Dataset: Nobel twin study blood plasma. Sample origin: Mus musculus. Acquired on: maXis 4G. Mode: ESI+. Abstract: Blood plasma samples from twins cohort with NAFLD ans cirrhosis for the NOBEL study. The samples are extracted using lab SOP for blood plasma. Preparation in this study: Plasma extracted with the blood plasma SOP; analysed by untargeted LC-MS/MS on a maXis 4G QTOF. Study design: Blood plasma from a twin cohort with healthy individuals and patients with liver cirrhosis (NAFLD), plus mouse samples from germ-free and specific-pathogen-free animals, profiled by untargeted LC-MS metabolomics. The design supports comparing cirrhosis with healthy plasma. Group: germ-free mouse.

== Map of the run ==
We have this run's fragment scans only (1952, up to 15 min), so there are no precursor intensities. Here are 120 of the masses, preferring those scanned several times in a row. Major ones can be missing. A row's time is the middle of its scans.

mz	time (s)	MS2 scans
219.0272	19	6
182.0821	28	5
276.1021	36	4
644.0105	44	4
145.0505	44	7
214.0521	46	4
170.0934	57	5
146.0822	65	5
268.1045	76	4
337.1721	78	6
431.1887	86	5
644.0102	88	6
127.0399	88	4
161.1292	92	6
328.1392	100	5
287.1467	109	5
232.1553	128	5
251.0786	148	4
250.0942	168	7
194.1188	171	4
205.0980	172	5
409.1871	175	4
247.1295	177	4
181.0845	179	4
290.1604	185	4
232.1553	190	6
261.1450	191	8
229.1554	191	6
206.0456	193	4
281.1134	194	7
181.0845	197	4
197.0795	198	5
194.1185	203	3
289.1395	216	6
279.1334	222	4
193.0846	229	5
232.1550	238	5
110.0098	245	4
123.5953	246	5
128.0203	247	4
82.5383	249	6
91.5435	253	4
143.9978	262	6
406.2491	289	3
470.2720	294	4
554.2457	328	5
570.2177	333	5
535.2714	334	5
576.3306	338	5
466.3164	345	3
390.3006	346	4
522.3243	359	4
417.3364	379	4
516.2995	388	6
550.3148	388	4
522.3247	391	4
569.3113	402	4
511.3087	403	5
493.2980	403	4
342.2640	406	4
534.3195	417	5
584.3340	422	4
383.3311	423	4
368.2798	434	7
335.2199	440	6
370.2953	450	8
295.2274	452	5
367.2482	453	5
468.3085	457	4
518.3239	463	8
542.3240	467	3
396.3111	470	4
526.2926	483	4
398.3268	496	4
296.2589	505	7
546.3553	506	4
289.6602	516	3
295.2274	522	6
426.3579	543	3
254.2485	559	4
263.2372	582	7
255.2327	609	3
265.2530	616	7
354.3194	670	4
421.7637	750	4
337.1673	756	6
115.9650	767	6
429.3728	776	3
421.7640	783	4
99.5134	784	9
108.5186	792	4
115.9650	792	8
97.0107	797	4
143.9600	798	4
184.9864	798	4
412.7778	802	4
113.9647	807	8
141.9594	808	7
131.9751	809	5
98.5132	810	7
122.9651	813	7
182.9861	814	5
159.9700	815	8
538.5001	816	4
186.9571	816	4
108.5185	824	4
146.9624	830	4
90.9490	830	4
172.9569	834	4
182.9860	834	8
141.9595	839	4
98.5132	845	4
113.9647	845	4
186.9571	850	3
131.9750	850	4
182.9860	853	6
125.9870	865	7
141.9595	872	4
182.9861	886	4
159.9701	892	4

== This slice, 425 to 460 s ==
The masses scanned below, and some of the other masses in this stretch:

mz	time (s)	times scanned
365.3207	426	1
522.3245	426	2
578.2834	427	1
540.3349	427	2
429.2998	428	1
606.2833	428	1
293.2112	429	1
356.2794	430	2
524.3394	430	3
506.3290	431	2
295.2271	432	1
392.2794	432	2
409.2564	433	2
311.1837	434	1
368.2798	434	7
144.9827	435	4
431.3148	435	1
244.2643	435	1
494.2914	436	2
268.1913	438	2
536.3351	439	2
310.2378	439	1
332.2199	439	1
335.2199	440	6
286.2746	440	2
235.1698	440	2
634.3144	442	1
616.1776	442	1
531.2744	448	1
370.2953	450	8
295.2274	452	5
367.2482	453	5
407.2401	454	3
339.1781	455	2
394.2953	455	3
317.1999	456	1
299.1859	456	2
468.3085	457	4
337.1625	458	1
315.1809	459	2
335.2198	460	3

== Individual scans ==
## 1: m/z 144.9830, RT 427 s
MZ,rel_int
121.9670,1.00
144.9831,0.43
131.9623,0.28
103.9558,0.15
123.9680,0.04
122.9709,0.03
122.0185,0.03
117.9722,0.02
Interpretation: Reads as inorganic or metal-containing ion.

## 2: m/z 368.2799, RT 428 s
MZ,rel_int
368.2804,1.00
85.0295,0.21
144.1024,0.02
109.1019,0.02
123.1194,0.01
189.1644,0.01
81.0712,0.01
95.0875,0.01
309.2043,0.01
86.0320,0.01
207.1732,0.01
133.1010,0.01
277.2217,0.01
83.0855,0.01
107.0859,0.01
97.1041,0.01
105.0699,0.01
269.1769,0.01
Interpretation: The ion is C21H38NO4+. Class: Fatty Acyls.
Assigned peaks:
368.2804: precursor
189.1644: C14H21+
144.1024: C7H14NO2+
109.1019: C8H13+
85.0295: C4H5O2+
81.0712: C6H9+

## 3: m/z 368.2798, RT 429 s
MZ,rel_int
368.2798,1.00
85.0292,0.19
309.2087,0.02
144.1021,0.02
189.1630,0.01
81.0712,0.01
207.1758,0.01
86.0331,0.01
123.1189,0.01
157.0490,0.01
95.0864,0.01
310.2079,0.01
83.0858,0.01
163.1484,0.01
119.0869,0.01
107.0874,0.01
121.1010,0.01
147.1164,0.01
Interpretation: acylcarnitine; CAR 14:2; C21H37NO4; [M+H]+.
Assigned peaks:
368.2798: precursor
309.2087: C18H29O4+ (C3H9N lost)
207.1758: C14H23O+
144.1021: C7H14NO2+
85.0292: C4H5O2+
81.0712: C6H9+

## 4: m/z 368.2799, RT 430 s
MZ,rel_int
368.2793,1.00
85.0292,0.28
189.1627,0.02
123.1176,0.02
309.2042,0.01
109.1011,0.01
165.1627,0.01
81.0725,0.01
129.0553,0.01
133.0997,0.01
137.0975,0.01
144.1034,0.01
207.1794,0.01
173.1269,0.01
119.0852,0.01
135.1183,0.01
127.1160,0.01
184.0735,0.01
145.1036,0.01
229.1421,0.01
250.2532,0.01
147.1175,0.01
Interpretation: Candidate ion formulas, none certain: C21H38NO4+ 0.77. If C21H38NO4+: assigned product ions: 123.1176 C9H15+, 109.1011 C8H13+, 85.0292 C4H5O2+.

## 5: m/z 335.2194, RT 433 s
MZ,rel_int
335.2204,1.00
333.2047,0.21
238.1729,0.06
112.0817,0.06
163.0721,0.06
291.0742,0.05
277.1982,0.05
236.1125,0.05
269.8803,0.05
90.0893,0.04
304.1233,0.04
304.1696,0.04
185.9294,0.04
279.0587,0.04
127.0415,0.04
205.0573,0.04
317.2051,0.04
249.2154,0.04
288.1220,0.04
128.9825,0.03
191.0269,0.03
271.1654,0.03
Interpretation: Best ion formula, uncertain: C18H32NaO4+.

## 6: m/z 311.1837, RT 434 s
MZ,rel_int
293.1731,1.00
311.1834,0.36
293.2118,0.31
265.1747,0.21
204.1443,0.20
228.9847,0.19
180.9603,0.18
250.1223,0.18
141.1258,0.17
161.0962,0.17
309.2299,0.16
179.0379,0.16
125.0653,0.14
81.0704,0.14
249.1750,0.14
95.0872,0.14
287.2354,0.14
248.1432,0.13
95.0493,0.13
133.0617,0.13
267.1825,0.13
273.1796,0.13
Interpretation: Fragments with one fitting formula: 81.0704 C6H9+.

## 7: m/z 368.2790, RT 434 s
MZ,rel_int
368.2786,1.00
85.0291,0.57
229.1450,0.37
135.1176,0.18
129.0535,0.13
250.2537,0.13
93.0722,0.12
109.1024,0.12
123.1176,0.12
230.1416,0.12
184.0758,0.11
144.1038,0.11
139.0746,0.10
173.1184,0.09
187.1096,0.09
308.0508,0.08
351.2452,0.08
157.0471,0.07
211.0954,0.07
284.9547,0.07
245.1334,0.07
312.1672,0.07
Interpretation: Candidate ion formulas, none certain: C21H38NO4+ 0.39. Fragments with one fitting formula: 135.1176 C10H15+, 123.1176 C9H15+, 109.1024 C8H13+, 85.0291 C4H5O2+.

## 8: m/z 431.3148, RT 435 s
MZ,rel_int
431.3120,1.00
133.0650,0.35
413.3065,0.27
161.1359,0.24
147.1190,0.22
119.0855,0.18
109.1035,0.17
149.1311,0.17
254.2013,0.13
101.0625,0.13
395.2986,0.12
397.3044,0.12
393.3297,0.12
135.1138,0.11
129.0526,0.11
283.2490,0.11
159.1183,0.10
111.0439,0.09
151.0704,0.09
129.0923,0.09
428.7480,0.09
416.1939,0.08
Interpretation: Mass differences fit H2O to 413.3065. Fragments with one fitting formula: 159.1183 C12H15+, 135.1138 C5H15N2O2+, 129.0923 C7H13O2+, 119.0855 C9H11+.

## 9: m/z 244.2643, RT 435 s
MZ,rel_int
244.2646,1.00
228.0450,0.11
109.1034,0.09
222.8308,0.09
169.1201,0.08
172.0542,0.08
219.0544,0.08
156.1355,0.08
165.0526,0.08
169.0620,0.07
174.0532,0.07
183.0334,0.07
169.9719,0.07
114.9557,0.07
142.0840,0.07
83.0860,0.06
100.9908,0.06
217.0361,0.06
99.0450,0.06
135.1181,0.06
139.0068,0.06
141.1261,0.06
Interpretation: Best ion formula, uncertain: C15H34NO+. A better scan would help confirm this.

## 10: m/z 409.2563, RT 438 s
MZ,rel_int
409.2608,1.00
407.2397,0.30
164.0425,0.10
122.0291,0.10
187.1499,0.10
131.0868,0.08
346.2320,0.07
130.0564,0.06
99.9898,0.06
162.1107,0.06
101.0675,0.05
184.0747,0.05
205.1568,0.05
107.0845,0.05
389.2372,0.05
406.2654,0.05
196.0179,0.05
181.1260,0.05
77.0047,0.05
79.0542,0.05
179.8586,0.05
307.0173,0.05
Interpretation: Fragments with one fitting formula: 131.0868 C10H11+, 79.0542 C6H7+.

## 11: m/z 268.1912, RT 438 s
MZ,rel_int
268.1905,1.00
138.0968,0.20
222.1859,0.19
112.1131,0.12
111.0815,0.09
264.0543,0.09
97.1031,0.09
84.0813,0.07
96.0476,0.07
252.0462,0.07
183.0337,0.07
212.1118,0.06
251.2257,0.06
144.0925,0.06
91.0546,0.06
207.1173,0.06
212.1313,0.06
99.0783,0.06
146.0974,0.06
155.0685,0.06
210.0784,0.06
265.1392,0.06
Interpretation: Fragments with one fitting formula: 112.1131 C7H14N+, 111.0815 C7H11O+, 91.0546 C7H7+, 84.0813 C5H10N+. Often a marker: 91.0546 (benzyl or tropylium), 84.0813 (lysine or pipecolate immonium); isomers are possible.

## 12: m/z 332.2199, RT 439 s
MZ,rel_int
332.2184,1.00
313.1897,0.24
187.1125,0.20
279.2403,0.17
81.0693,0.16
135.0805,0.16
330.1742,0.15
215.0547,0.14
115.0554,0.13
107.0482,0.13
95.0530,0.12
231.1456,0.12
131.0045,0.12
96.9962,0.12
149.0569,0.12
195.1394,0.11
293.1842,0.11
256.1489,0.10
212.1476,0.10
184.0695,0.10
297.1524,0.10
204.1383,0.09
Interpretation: Fragments with one fitting formula: 115.0554 C9H7+.

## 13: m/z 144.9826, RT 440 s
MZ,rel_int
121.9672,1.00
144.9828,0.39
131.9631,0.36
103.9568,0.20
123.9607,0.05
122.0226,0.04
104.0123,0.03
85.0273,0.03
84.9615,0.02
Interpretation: Probably not a sample metabolite as such: iron adduct ion, FeC3H7NO2+. A better scan would help confirm this.

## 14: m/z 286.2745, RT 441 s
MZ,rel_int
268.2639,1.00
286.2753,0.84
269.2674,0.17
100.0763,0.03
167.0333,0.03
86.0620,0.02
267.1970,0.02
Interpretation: The ion is C17H36NO2+. A better scan would help confirm this.

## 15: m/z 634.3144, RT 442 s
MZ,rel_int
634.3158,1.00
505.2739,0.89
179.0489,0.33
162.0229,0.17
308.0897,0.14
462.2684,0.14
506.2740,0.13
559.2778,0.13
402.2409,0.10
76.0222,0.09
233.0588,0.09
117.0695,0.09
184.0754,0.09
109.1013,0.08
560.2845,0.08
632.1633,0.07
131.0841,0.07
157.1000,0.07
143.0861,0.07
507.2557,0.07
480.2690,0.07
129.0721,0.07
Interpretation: Mass differences fit C5H7NO3 to 505.2739. Fragments with one fitting formula: 143.0861 C11H11+, 109.1013 C8H13+.

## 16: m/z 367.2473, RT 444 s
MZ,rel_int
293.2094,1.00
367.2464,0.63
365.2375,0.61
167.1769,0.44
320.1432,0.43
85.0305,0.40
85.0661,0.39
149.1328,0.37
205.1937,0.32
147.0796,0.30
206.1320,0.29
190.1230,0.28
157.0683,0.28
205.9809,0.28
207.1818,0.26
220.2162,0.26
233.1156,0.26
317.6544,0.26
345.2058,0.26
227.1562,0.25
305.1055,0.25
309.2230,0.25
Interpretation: Fragments with one fitting formula: 149.1328 C11H17+, 85.0661 C5H9O+.

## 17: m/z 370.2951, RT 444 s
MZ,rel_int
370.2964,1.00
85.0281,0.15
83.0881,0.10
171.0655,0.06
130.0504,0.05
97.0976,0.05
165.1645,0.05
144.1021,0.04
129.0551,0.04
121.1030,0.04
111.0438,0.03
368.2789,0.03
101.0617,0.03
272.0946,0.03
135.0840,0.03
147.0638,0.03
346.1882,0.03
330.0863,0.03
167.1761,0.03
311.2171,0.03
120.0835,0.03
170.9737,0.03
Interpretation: Best ion formula, uncertain: C21H40NO4+.

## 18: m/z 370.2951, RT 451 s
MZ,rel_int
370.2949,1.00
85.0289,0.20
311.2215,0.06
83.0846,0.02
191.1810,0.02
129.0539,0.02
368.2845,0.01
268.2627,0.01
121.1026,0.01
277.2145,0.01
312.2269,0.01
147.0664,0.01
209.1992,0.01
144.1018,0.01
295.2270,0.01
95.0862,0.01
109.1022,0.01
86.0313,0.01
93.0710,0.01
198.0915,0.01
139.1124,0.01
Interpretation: [M+H]+ of CAR 14:1, C21H39NO4 (rule-based lipid annotation).
Assigned peaks:
370.2949: precursor
191.1810: C14H23+
147.0664: C6H11O4+
121.1026: C9H13+
85.0289: C4H5O2+

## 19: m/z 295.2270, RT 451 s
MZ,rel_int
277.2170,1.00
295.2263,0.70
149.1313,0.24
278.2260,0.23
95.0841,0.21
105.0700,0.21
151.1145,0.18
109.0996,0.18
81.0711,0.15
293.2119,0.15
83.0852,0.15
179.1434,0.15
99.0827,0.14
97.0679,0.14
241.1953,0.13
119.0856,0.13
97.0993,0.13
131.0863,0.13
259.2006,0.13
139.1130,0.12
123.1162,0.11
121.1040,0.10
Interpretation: Candidate ion formulas, none certain: C18H31O3+ 0.90. Top candidate: [M+H]+ of C18H30O3. If C18H31O3+: fragments: 277.2170 C18H29O2+, 179.1434 C12H19O+, 139.1130 C9H15O+, 131.0863 C10H11+, 119.0856 C9H11+, 105.0700 C8H9+, 83.0852 C6H11+, 81.0711 C6H9+.

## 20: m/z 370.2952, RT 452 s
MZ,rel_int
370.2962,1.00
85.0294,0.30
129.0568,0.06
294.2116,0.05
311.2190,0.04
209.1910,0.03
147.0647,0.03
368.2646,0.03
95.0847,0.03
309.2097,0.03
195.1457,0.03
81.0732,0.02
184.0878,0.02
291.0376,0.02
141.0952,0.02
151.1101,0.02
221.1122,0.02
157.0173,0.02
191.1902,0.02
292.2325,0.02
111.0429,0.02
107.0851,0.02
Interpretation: The ion is C21H40NO4+.
Assigned peaks:
370.2962: precursor
209.1910: C14H25O+
85.0294: C4H5O2+

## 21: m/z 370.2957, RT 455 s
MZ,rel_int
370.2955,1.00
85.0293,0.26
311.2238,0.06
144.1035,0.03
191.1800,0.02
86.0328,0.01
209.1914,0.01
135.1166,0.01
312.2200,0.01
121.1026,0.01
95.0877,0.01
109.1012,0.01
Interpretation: acylcarnitine; CAR 14:1; C21H39NO4; [M+H]+.
Assigned peaks:
370.2955: precursor
311.2238: C18H31O4+ (C3H9N lost)
191.1800: C14H23+
144.1035: C7H14NO2+
85.0293: C4H5O2+

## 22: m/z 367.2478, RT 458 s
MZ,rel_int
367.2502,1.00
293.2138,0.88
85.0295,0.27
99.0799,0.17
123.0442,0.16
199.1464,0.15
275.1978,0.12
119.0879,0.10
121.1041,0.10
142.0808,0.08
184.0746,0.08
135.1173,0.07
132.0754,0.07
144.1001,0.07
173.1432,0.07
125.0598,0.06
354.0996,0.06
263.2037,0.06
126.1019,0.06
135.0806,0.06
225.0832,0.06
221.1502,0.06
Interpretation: The ion is C21H35O5+.
Assigned peaks:
367.2502: precursor
293.2138: C18H29O3+ (C3H6O2 lost)
263.2037: C17H27O2+
135.1173: C10H15+
135.0806: C9H11O+
125.0598: C7H9O2+
123.0442: C7H7O2+
85.0295: C4H5O2+

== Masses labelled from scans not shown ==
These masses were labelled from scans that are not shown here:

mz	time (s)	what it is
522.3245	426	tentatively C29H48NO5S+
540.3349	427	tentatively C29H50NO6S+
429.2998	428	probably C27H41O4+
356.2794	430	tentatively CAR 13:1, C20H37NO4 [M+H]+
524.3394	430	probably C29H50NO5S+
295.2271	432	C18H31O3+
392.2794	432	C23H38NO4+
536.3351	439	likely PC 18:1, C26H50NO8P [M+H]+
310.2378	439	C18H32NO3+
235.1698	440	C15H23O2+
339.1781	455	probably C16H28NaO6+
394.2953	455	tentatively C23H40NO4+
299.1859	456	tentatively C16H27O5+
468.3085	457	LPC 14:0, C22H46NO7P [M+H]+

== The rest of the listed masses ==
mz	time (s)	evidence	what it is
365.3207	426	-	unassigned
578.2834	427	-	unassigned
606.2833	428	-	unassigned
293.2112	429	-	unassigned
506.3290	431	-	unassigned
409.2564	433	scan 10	unassigned
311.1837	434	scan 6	unassigned
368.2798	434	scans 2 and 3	CAR 14:2, C21H37NO4 [M+H]+
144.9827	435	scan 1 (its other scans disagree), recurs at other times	probably an inorganic or metal-containing ion (perhaps background, or a peak's tail)
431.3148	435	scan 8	unassigned
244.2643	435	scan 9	tentatively C15H34NO+
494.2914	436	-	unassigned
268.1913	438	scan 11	unassigned
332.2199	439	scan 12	unassigned
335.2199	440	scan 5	tentatively C18H32NaO4+
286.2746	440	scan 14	probably C17H36NO2+
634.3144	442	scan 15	unassigned
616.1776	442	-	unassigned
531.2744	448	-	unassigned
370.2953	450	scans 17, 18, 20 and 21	CAR 14:1, C21H39NO4 [M+H]+
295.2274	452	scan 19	unassigned
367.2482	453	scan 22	C21H35O5+
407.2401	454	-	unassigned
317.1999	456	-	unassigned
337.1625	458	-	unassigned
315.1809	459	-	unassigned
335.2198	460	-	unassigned